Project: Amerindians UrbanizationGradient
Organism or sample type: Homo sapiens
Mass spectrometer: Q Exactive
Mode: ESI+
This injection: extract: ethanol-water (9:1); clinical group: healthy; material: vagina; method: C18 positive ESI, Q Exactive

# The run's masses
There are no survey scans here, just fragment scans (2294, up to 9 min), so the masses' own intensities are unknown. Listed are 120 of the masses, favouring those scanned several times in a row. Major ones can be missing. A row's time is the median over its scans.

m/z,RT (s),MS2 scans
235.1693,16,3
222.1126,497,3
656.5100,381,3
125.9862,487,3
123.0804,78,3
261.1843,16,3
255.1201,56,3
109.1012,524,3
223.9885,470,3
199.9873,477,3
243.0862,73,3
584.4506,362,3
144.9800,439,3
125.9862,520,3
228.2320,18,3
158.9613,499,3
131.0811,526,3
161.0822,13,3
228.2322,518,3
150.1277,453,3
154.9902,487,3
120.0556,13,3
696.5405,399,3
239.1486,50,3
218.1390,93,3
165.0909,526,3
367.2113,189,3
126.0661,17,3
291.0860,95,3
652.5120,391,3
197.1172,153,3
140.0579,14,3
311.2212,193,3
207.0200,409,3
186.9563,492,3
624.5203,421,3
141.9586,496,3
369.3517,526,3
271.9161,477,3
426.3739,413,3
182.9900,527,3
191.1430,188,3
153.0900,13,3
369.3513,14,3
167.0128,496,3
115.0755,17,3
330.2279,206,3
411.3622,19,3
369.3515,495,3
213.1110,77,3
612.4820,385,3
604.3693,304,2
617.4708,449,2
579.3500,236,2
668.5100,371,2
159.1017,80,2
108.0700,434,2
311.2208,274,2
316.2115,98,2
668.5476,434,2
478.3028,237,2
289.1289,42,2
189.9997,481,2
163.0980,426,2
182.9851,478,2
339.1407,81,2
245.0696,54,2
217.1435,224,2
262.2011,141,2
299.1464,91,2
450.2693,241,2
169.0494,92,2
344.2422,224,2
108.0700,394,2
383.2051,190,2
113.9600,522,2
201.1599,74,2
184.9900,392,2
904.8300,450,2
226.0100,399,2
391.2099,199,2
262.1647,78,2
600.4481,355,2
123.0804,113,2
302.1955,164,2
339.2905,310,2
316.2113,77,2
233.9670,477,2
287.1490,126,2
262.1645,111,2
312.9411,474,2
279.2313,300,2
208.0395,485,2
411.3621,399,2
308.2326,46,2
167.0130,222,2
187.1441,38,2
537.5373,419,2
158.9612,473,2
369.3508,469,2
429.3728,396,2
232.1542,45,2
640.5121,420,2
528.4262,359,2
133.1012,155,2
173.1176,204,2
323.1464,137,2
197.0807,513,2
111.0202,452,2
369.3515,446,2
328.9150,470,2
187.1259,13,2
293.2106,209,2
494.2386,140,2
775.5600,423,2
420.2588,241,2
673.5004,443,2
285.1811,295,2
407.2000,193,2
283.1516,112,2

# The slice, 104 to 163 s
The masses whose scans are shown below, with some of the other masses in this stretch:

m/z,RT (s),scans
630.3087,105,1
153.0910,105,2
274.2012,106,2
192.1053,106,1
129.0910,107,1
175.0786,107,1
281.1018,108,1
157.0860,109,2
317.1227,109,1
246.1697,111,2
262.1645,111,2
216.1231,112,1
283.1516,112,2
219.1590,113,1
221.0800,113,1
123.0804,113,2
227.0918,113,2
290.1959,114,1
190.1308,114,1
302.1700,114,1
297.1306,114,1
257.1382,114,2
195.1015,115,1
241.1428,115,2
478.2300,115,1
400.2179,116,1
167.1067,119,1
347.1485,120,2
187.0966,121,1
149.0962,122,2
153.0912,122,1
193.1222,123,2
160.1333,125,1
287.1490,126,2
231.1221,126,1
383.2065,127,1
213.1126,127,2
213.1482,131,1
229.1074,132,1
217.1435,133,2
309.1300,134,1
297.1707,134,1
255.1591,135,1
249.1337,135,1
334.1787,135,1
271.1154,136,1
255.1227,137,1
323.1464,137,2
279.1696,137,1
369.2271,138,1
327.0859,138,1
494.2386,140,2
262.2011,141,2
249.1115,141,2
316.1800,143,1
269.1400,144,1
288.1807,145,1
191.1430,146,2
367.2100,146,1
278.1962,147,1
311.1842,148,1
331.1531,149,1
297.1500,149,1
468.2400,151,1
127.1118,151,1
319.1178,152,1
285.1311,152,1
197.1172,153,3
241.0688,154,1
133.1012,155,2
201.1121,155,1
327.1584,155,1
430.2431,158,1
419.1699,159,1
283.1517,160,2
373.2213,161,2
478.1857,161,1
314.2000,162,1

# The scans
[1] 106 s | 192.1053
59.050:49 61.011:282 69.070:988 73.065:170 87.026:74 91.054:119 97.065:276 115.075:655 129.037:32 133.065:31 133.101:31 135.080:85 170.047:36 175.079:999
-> The ion is C8H18NO2S+.
Fragment ions:
- 59.050 = C3H7O+
- 61.011 = C2H5S+
- 69.070 = C5H9+
- 73.065 = C4H9O+
- 87.026 = C4H7S+
- 91.054 = C7H7+
- 97.065 = C6H9O+
- 115.075 = C6H11O2+ (loss of C2H7NS)
- 175.079 = C8H15O2S+ (loss of NH3)

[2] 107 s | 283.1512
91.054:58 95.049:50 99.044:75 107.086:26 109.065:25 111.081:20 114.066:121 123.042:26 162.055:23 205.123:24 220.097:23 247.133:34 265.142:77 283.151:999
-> Best ion formula, uncertain: C13H24NaO5+. A better scan would help confirm this.
Fragment ions:
- 91.054 = C7H7+
- 95.049 = C6H7O+
- 99.044 = C5H7O2+
- 107.086 = C8H11+
- 109.065 = C7H9O+
- 111.081 = C7H11O+
- 123.042 = C5H8NaO2+
- 205.123 = C13H17O2+
- 265.142 = C13H22NaO4+ (loss of H2O)
- 283.151 = C13H24NaO5+ precursor

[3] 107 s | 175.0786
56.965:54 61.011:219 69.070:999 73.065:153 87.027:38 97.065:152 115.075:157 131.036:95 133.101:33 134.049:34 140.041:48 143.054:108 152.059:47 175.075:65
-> The ion is C8H15O2S+.
Fragment ions:
- 61.011 = C2H5S+
- 69.070 = C5H9+
- 73.065 = C4H9O+
- 97.065 = C6H9O+ (loss of C2H6OS)
- 115.075 = C6H11O2+ (loss of C2H4S)

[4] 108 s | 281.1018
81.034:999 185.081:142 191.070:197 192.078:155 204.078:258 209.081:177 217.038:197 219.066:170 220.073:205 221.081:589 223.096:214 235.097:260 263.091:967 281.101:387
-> The ion is C14H17O6+.
Fragment ions:
- 81.034 = C5H5O+
- 185.081 = C9H13O4+ (loss of C5H4O2)
- 191.070 = C11H11O3+ (loss of C3H6O3)
- 192.078 = C11H12O3+•
- 204.078 = C12H12O3+•
- 209.081 = C11H13O4+ (loss of C3H4O2)
- 219.066 = C12H11O4+ (loss of C2H6O2)
- 220.073 = C12H12O4+•
- 221.081 = C12H13O4+ (loss of C2H4O2)
- 223.096 = C12H15O4+ (loss of C2H2O2)
- 235.097 = C13H15O4+ (loss of CH2O2)
- 263.091 = C14H15O5+ (loss of H2O)
- 281.101 = C14H17O6+ precursor

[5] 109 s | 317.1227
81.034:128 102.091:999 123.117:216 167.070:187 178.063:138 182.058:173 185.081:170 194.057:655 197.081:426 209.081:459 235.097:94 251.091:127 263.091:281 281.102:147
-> Ion C14H21O8+, likely [M+H]+ of C14H20O8; structure open.
Fragment ions:
- 81.034 = C5H5O+
- 123.117 = C9H15+
- 167.070 = C9H11O3+
- 178.063 = C10H10O3+•
- 182.058 = C9H10O4+•
- 185.081 = C9H13O4+
- 194.057 = C10H10O4+•
- 197.081 = C10H13O4+
- 209.081 = C11H13O4+
- 235.097 = C13H15O4+
- 251.091 = C13H15O5+
- 263.091 = C14H15O5+ (loss of 3 H2O)
- 281.102 = C14H17O6+ (loss of 2 H2O)

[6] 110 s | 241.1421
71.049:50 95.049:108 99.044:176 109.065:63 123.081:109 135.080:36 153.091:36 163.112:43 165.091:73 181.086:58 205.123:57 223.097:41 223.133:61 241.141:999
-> Ion C11H22NaO4+, likely [M+Na]+ of C11H22O4; structure open. Another ion of the same compound would help confirm this.
Fragment ions:
- 71.049 = C4H7O+
- 95.049 = C6H7O+
- 99.044 = C5H7O2+
- 109.065 = C7H9O+
- 135.080 = C9H11O+
- 153.091 = C9H13O2+
- 163.112 = C11H15O+
- 241.141 = C11H22NaO4+ precursor

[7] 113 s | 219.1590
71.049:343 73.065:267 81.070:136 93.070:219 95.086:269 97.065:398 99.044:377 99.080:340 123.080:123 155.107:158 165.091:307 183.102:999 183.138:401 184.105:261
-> Ion C11H23O4+, likely [M+H]+ of C11H22O4; structure open.
Fragment ions:
- 71.049 = C4H7O+
- 73.065 = C4H9O+
- 81.070 = C6H9+
- 93.070 = C7H9+
- 95.086 = C7H11+
- 97.065 = C6H9O+
- 99.044 = C5H7O2+
- 99.080 = C6H11O+
- 155.107 = C9H15O2+
- 183.138 = C11H19O2+ (loss of 2 H2O)

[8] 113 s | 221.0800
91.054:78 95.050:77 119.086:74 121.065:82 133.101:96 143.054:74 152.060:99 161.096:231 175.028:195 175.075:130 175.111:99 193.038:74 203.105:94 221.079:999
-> Neutral losses: CH2O2 to 175.075. Small ions: 119.086 C9H11+, 95.050 C6H7O+, 91.054 C7H7+. Formula: undetermined. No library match.

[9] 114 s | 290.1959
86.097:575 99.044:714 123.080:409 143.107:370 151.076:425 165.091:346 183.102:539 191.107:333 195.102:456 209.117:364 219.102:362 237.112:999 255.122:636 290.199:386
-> Ion C14H28NO5+, likely [M+H]+ of C14H27NO5; structure open. A better scan would help confirm this.
Fragment ions:
- 86.097 = C5H12N+
- 99.044 = C5H7O2+
- 143.107 = C8H15O2+
- 151.076 = C9H11O2+
- 191.107 = C12H15O2+
- 195.102 = C11H15O3+
- 209.117 = C12H17O3+
- 290.199 = C14H28NO5+ precursor

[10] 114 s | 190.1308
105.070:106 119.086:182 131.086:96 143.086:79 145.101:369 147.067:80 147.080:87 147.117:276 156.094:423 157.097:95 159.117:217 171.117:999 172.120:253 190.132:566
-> The ion is C13H17O+. What was isolated is the M+1 isotope of that ion.

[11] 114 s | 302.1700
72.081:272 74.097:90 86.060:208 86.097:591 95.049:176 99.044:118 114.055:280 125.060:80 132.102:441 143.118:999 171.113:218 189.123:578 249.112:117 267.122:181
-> Ion C13H24N3O5+, likely [M+H]+ of C13H23N3O5; structure open.
Fragment ions:
- 72.081 = C4H10N+
- 74.097 = C4H12N+
- 86.060 = C4H8NO+
- 86.097 = C5H12N+
- 95.049 = C6H7O+
- 99.044 = C5H7O2+
- 114.055 = C5H8NO2+
- 125.060 = C7H9O2+
- 132.102 = C6H14NO2+
- 143.118 = C7H15N2O+
- 171.113 = C8H15N2O2+
- 189.123 = C8H17N2O3+

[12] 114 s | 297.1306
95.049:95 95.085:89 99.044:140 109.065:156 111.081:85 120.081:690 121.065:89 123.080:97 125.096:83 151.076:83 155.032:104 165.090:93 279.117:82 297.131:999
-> Small ions: 120.081 C8H10N+, 111.081 C7H11O+, 99.044 C5H7O2+, 95.085 C7H11+, 95.049 C6H7O+. Formula: undetermined. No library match.

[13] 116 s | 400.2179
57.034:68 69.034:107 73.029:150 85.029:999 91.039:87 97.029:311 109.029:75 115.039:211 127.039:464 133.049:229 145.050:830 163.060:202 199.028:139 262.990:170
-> Ion C16H34NO10+, likely [M+NH4]+ of C16H30O10; structure open. Class: Fatty Acyls.
Chance of each structure for C16H30O10 [M+NH4]+:
- CC(C)CCOC1OC(COC2OCC(O)C(O)C2O)C(O)C(O)C1O (0.10)
- CCCCCOC1OC(COC2OCC(O)C(O)C2O)C(O)C(O)C1O (in silico) (0.08)
- other (0.82)
Fragment ions:
- 57.034 = C3H5O+
- 69.034 = C4H5O+
- 73.029 = C3H5O2+
- 85.029 = C4H5O2+
- 91.039 = C3H7O3+
- 97.029 = C5H5O2+
- 109.029 = C6H5O2+
- 115.039 = C5H7O3+
- 127.039 = C6H7O3+
- 133.049 = C5H9O4+
- 145.050 = C6H9O4+
- 163.060 = C6H11O5+

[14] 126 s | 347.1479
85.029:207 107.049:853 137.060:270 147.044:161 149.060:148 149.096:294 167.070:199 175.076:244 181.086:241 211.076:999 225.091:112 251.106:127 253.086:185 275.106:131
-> Ion C19H23O6+, likely [M+H]+ of C19H22O6; structure open.
Chance of each structure for C19H22O6 [M+H]+:
- Oc1ccc2cc1-c1cc(ccc1O)CC(O)C(O)CC(O)C(O)C2 (0.35)
- Oc1ccc2cc1-c1cc(ccc1O)CC(O)C(O)C(O)CC(O)C2 (0.10)
- other (0.55)
Fragment ions:
- 85.029 = C4H5O2+
- 107.049 = C7H7O+
- 137.060 = C8H9O2+
- 147.044 = C9H7O2+
- 149.060 = C9H9O2+
- 149.096 = C10H13O+
- 167.070 = C9H11O3+
- 175.076 = C11H11O2+
- 181.086 = C10H13O3+
- 211.076 = C14H11O2+
- 225.091 = C15H13O2+
- 251.106 = C17H15O2+
- 253.086 = C16H13O3+
- 275.106 = C19H15O2+

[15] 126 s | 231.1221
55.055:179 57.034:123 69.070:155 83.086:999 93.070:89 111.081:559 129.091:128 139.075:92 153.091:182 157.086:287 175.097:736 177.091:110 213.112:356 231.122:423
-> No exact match. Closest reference: Suberyl glycine, O=C(O)CCCCCCC(O)=NCC(=O)O ([M+H]+ 232.1179), shifted by -0.9952 (+CH -N). Ion C11H19O5+, neutral C11H18O5. The link is tentative.
Fragment ions:
- 55.055 = C4H7+
- 69.070 = C5H9+
- 83.086 = C6H11+
- 93.070 = C7H9+
- 111.081 = C7H11O+
- 129.091 = C7H13O2+
- 139.075 = C8H11O2+ (loss of C3H8O3)
- 157.086 = C8H13O3+ (loss of C3H6O2)
- 175.097 = C8H15O4+ (loss of C3H4O)
- 213.112 = C11H17O4+ (loss of H2O)
- 231.122 = C11H19O5+ precursor

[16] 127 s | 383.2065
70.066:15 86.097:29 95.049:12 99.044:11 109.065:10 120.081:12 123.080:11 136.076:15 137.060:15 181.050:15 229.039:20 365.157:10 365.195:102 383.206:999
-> Best formula C20H30O7 as [M+H]+; not identified further.
Fragment ions:
- 95.049 = C6H7O+
- 99.044 = C5H7O2+
- 109.065 = C7H9O+
- 137.060 = C8H9O2+
- 181.050 = C9H9O4+
- 365.195 = C20H29O6+ (loss of H2O)
- 383.206 = C20H31O7+ precursor

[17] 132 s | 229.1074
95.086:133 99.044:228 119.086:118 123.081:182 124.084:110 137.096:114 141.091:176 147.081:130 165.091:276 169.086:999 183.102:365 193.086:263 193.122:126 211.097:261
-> Ion C11H17O5+, likely [M+H]+ of C11H16O5; structure open.
Fragment ions:
- 95.086 = C7H11+
- 99.044 = C5H7O2+
- 119.086 = C9H11+
- 137.096 = C9H13O+ (loss of C2H4O4)
- 141.091 = C8H13O2+ (loss of C3H4O3)
- 147.081 = C10H11O+
- 165.091 = C10H13O2+ (loss of CH2O2 + H2O)
- 169.086 = C9H13O3+ (loss of C2H4O2)
- 183.102 = C10H15O3+ (loss of CH2O2)
- 193.086 = C11H13O3+ (loss of 2 H2O)
- 211.097 = C11H15O4+ (loss of H2O)

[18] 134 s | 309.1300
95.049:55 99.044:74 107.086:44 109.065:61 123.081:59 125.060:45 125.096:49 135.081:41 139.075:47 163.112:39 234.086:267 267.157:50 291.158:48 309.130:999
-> Ion C14H22NaO6+, likely [M+Na]+ of C14H22O6; structure open. Class: Benzene and substituted derivatives.
Chance of each structure for C14H22O6 [M+Na]+:
- COc1cc(CCCO)cc(OC)c1OC(CO)CO (0.52)
- other (0.48)
Fragment ions:
- 95.049 = C6H7O+
- 99.044 = C5H7O2+
- 107.086 = C8H11+
- 109.065 = C7H9O+
- 125.060 = C7H9O2+
- 135.081 = C9H11O+
- 139.075 = C8H11O2+
- 163.112 = C11H15O+
- 234.086 = C11H15NaO4+•
- 309.130 = C14H22NaO6+ precursor

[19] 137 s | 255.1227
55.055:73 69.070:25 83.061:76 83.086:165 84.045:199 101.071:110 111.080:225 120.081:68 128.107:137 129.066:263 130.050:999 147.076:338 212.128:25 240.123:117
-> The ion is C13H19O5+. A better scan would help confirm this. Some main peaks are unassigned, so the spectrum may be mixed.

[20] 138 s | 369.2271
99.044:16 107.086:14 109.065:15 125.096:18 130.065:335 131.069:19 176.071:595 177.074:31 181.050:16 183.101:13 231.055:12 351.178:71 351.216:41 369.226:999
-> Best ion formula, uncertain: C20H33O6+. Another ion of the same compound would help confirm this.

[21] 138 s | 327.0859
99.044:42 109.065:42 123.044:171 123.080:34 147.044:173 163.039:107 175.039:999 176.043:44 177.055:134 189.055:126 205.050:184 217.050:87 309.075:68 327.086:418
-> The ion is C18H15O6+. Class: Flavonoids.
Fragment ions:
- 99.044 = C5H7O2+
- 109.065 = C7H9O+
- 123.044 = C7H7O2+
- 147.044 = C9H7O2+
- 163.039 = C9H7O3+
- 175.039 = C10H7O3+
- 177.055 = C10H9O3+
- 189.055 = C11H9O3+
- 205.050 = C11H9O4+
- 217.050 = C12H9O4+
- 309.075 = C18H13O5+ (loss of H2O)
- 327.086 = C18H15O6+ precursor

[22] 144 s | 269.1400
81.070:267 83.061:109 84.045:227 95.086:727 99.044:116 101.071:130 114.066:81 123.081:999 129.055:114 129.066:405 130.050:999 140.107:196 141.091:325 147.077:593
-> Small ions: 141.091 C8H13O2+, 129.055 C6H9O3+, 101.071 C4H9N2O+, 99.044 C5H7O2+, 95.086 C7H11+, 84.045 C4H6NO+, 83.061 C4H7N2+, 81.070 C6H9+. Formula: undetermined. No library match.

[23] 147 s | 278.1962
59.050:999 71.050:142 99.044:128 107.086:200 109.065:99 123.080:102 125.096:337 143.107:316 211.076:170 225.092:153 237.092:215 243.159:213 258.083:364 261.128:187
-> Ion C13H28NO5+, likely [M+NH4]+ of C13H24O5; structure open.
Fragment ions:
- 59.050 = C3H7O+
- 71.050 = C4H7O+
- 99.044 = C5H7O2+
- 107.086 = C8H11+
- 109.065 = C7H9O+
- 143.107 = C8H15O2+
- 243.159 = C13H23O4+ (loss of H2O + NH3)

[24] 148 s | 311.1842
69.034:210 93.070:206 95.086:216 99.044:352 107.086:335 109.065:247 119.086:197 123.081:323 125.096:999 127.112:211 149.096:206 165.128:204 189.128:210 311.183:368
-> The ion is C17H27O5+. Another ion of the same compound would help confirm this.
Fragment ions:
- 69.034 = C4H5O+
- 93.070 = C7H9+
- 95.086 = C7H11+
- 99.044 = C5H7O2+
- 107.086 = C8H11+
- 109.065 = C7H9O+
- 119.086 = C9H11+
- 127.112 = C8H15O+
- 149.096 = C10H13O+
- 165.128 = C11H17O+
- 189.128 = C13H17O+
- 311.183 = C17H27O5+ precursor

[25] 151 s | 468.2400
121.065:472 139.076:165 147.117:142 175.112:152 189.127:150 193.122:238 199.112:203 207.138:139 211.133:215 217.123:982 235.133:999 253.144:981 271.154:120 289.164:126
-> Small ions: 147.117 C11H15+, 121.065 C8H9O+. Formula candidates: C24H38NO6S+, score 0.21; C27H34NO6+, score 0.11. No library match.

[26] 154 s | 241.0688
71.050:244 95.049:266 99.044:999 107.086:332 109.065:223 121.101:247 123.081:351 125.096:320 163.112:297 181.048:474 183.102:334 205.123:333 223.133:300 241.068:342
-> Ion C9H14NaO6+, likely [M+Na]+ of C9H14O6; structure open.
Fragment ions:
- 71.050 = C4H7O+
- 95.049 = C6H7O+
- 99.044 = C5H7O2+
- 109.065 = C7H9O+
- 181.048 = C7H10NaO4+ (loss of C2H4O2)
- 241.068 = C9H14NaO6+ precursor

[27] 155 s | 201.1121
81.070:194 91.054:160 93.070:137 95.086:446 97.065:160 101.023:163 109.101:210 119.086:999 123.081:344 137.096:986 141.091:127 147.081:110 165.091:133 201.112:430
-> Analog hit: Azelaic acid | O=C(O)CCCCCCCC(=O)O | [M+H]+ | delta +12.0000 | +C. Formula C10H16O4, [M+H]+. The formula is firmer than the structure.
Fragment ions:
- 81.070 = C6H9+
- 91.054 = C7H7+
- 93.070 = C7H9+
- 95.086 = C7H11+
- 97.065 = C6H9O+
- 109.101 = C8H13+ (loss of C2H4O4)
- 119.086 = C9H11+
- 137.096 = C9H13O+ (loss of CH2O2 + H2O)
- 147.081 = C10H11O+ (loss of 3 H2O)
- 165.091 = C10H13O2+ (loss of 2 H2O)
- 201.112 = C10H17O4+ precursor

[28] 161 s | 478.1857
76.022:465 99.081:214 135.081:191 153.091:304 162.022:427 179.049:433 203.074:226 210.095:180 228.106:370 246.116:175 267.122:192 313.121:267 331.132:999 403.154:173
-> Ion C19H32N3O9S+, likely [M+H]+ of C19H31N3O9S; structure open. Class: Carboxylic acids and derivatives.
Chance of each structure for C19H31N3O9S [M+H]+:
- CCCCCC(=O)C(CC(=O)O)SCC(NC(=O)CCC(N)C(=O)O)C(=O)NCC(=O)O (in silico) (0.05)
- NC(CCC(=O)NC(CSC1CC(=O)OC1CCCCCO)C(=O)NCC(=O)O)C(=O)O (in silico) (0.04)
- CCCCCC(=O)CC(SCC(NC(=O)CCC(N)C(=O)O)C(=O)NCC(=O)O)C(=O)O (in silico) (0.03)
- other (0.88)
Fragment ions:
- 76.022 = C2H6NS+
- 99.081 = C6H11O+
- 135.081 = C9H11O+
- 153.091 = C9H13O2+
- 162.022 = C5H8NO3S+
- 203.074 = C9H15O3S+
- 210.095 = C11H16NOS+
- 228.106 = C11H18NO2S+
- 246.116 = C11H20NO3S+
- 267.122 = C14H19O5+
- 313.121 = C14H21N2O4S+
- 331.132 = C14H23N2O5S+
- 403.154 = C17H27N2O7S+ (loss of C2H5NO2)

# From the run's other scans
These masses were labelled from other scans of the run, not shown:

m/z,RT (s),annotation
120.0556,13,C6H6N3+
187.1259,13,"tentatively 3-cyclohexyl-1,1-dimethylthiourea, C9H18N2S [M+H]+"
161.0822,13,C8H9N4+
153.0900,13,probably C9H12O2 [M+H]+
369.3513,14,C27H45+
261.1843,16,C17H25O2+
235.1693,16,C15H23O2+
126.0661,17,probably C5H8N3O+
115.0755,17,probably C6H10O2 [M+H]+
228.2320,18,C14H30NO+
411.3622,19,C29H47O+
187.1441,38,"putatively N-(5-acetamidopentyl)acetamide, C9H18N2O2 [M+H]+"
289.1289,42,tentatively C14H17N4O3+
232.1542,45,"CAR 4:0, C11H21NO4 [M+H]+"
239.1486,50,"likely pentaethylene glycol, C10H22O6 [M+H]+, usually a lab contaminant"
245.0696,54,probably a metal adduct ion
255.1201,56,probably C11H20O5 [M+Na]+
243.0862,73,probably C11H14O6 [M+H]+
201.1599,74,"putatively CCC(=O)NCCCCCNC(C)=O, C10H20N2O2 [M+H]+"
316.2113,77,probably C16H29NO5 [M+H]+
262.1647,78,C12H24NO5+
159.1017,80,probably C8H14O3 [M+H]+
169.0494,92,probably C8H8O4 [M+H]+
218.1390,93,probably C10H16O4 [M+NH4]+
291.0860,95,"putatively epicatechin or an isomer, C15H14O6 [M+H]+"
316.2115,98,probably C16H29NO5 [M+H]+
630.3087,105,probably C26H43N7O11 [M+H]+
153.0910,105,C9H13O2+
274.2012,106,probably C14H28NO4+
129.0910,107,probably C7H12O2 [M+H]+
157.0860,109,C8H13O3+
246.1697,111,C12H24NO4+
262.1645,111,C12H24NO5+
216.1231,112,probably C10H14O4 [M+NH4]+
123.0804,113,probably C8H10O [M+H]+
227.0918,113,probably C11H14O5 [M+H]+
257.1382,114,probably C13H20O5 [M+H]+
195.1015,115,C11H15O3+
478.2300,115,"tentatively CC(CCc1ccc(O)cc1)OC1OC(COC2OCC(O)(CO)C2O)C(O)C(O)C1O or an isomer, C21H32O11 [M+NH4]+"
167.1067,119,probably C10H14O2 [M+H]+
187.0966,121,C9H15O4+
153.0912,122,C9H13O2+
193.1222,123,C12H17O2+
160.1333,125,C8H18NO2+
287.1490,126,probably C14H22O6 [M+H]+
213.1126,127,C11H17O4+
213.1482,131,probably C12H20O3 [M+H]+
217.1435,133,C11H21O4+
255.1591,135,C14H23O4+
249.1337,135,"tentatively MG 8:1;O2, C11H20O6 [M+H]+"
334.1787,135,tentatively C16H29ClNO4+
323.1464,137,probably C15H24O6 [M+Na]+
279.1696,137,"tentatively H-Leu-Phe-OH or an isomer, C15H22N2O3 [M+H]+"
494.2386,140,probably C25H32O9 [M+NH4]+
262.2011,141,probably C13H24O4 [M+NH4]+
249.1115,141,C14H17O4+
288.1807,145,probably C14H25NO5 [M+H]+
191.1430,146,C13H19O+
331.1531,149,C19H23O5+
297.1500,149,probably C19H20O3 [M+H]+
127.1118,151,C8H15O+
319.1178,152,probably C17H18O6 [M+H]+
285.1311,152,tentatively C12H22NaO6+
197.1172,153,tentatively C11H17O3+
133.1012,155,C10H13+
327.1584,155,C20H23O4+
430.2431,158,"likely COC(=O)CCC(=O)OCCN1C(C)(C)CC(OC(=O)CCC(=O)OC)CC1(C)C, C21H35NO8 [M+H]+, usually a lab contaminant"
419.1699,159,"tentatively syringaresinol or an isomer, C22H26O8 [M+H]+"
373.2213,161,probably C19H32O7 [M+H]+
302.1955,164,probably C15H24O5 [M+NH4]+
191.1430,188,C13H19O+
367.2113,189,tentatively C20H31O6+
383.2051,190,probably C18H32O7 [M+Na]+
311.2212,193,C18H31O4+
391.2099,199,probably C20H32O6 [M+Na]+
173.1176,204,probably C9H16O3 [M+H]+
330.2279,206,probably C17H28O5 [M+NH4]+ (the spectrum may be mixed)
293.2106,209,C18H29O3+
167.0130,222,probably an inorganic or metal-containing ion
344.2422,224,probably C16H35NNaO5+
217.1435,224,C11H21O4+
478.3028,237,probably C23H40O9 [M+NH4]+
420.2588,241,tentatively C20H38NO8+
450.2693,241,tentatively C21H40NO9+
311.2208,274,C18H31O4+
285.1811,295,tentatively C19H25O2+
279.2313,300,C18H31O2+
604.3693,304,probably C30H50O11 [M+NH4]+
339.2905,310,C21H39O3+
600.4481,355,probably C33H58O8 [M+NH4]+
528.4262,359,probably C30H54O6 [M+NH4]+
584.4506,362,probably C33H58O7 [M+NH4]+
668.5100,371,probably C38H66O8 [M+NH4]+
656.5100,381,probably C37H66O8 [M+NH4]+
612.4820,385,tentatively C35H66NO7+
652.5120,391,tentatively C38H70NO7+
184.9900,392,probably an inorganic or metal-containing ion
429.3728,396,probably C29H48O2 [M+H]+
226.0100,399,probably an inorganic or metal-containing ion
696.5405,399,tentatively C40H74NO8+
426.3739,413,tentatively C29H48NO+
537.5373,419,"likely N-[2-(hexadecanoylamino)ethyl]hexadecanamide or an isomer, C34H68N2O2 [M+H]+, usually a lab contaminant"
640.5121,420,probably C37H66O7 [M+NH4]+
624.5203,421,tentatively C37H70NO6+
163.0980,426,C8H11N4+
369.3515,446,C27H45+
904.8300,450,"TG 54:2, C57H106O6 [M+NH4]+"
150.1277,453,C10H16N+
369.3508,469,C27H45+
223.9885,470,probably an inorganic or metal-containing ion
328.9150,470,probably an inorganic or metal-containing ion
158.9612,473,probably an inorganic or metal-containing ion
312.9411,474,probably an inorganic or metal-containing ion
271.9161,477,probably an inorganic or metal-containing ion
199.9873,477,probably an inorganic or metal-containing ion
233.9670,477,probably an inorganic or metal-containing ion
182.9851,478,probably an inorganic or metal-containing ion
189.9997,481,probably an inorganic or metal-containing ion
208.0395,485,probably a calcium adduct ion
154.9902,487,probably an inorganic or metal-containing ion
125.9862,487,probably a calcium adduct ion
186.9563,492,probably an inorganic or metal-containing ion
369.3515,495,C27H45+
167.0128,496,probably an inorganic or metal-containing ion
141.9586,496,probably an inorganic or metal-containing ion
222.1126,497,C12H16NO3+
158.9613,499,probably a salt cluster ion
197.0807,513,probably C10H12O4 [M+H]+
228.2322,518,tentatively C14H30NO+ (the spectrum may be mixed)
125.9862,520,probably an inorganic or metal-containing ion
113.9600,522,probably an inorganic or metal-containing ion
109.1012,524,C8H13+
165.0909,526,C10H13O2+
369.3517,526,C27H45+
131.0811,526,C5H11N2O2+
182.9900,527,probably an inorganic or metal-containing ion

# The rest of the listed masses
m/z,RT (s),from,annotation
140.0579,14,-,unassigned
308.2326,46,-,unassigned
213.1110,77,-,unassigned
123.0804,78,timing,probably [M+H-2H2O]+ of the molecule that gives 159.1017 (C8H14O3)
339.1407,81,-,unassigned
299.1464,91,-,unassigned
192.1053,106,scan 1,C8H18NO2S+
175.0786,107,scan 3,C8H15O2S+
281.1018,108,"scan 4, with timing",probably [M+H-2H2O]+ of the molecule that gives 317.1227 (C14H20O8)
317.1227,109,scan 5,probably C14H20O8 [M+H]+
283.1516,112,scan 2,tentatively C13H24NaO5+
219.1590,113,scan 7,probably C11H22O4 [M+H]+
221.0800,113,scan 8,unassigned
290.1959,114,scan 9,probably C14H27NO5 [M+H]+
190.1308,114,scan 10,perhaps an isotope peak of C13H17O+
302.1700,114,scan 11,probably C13H23N3O5 [M+H]+
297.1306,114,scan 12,unassigned
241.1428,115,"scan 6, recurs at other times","probably C11H22O4 [M+Na]+ (perhaps background, or a peak's tail)"
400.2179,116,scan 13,probably C16H30O10 [M+NH4]+
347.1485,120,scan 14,probably C19H22O6 [M+H]+
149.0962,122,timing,probably [M+H-H2O]+ of the molecule that gives 167.1067 (C10H14O2)
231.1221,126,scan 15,probably C11H18O5 [M+H]+
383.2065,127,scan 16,probably C20H30O7 [M+H]+
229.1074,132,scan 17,probably C11H16O5 [M+H]+
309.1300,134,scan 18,probably C14H22O6 [M+Na]+
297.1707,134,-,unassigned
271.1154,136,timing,probably [M+Na]+ of the molecule that gives 249.1337 (tentatively MG 8:1;O2)
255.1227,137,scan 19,probably C13H19O5+ (the spectrum may be mixed)
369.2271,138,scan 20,tentatively C20H33O6+
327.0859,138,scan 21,C18H15O6+
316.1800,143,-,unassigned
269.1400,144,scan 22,unassigned
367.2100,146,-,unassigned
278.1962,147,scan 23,probably C13H24O5 [M+NH4]+
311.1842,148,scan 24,probably C17H27O5+
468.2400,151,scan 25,unassigned
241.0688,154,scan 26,probably C9H14O6 [M+Na]+
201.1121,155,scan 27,probably C10H16O4 [M+H]+
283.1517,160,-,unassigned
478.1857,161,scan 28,probably C19H31N3O9S [M+H]+
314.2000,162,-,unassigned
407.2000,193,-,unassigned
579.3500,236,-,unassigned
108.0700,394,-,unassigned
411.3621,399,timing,probably [M+H-H2O]+ of the molecule that gives 429.3728 (C29H48O2)
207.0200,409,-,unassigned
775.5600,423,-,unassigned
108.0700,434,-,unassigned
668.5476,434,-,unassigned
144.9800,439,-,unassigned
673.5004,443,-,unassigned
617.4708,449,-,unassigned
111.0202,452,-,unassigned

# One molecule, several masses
- At 80 s, 2 masses probably come from one molecule, C8H14O3: 159.1017 [M+H]+ and 123.0804 [M+H-2H2O]+.
- At 109 s, 2 masses probably come from one molecule, C14H20O8: 317.1227 [M+H]+ and 281.1018 [M+H-2H2O]+.
- At 119 s, 2 masses probably come from one molecule, C10H14O2: 167.1067 [M+H]+ and 149.0962 [M+H-H2O]+.
- At 135 s, 2 masses probably come from one molecule, tentatively MG 8:1;O2 (C11H20O6): 249.1337 [M+H]+ and 271.1154 [M+Na]+.
- At 396 s, 2 masses probably come from one molecule, C29H48O2: 429.3728 [M+H]+ and 411.3621 [M+H-H2O]+.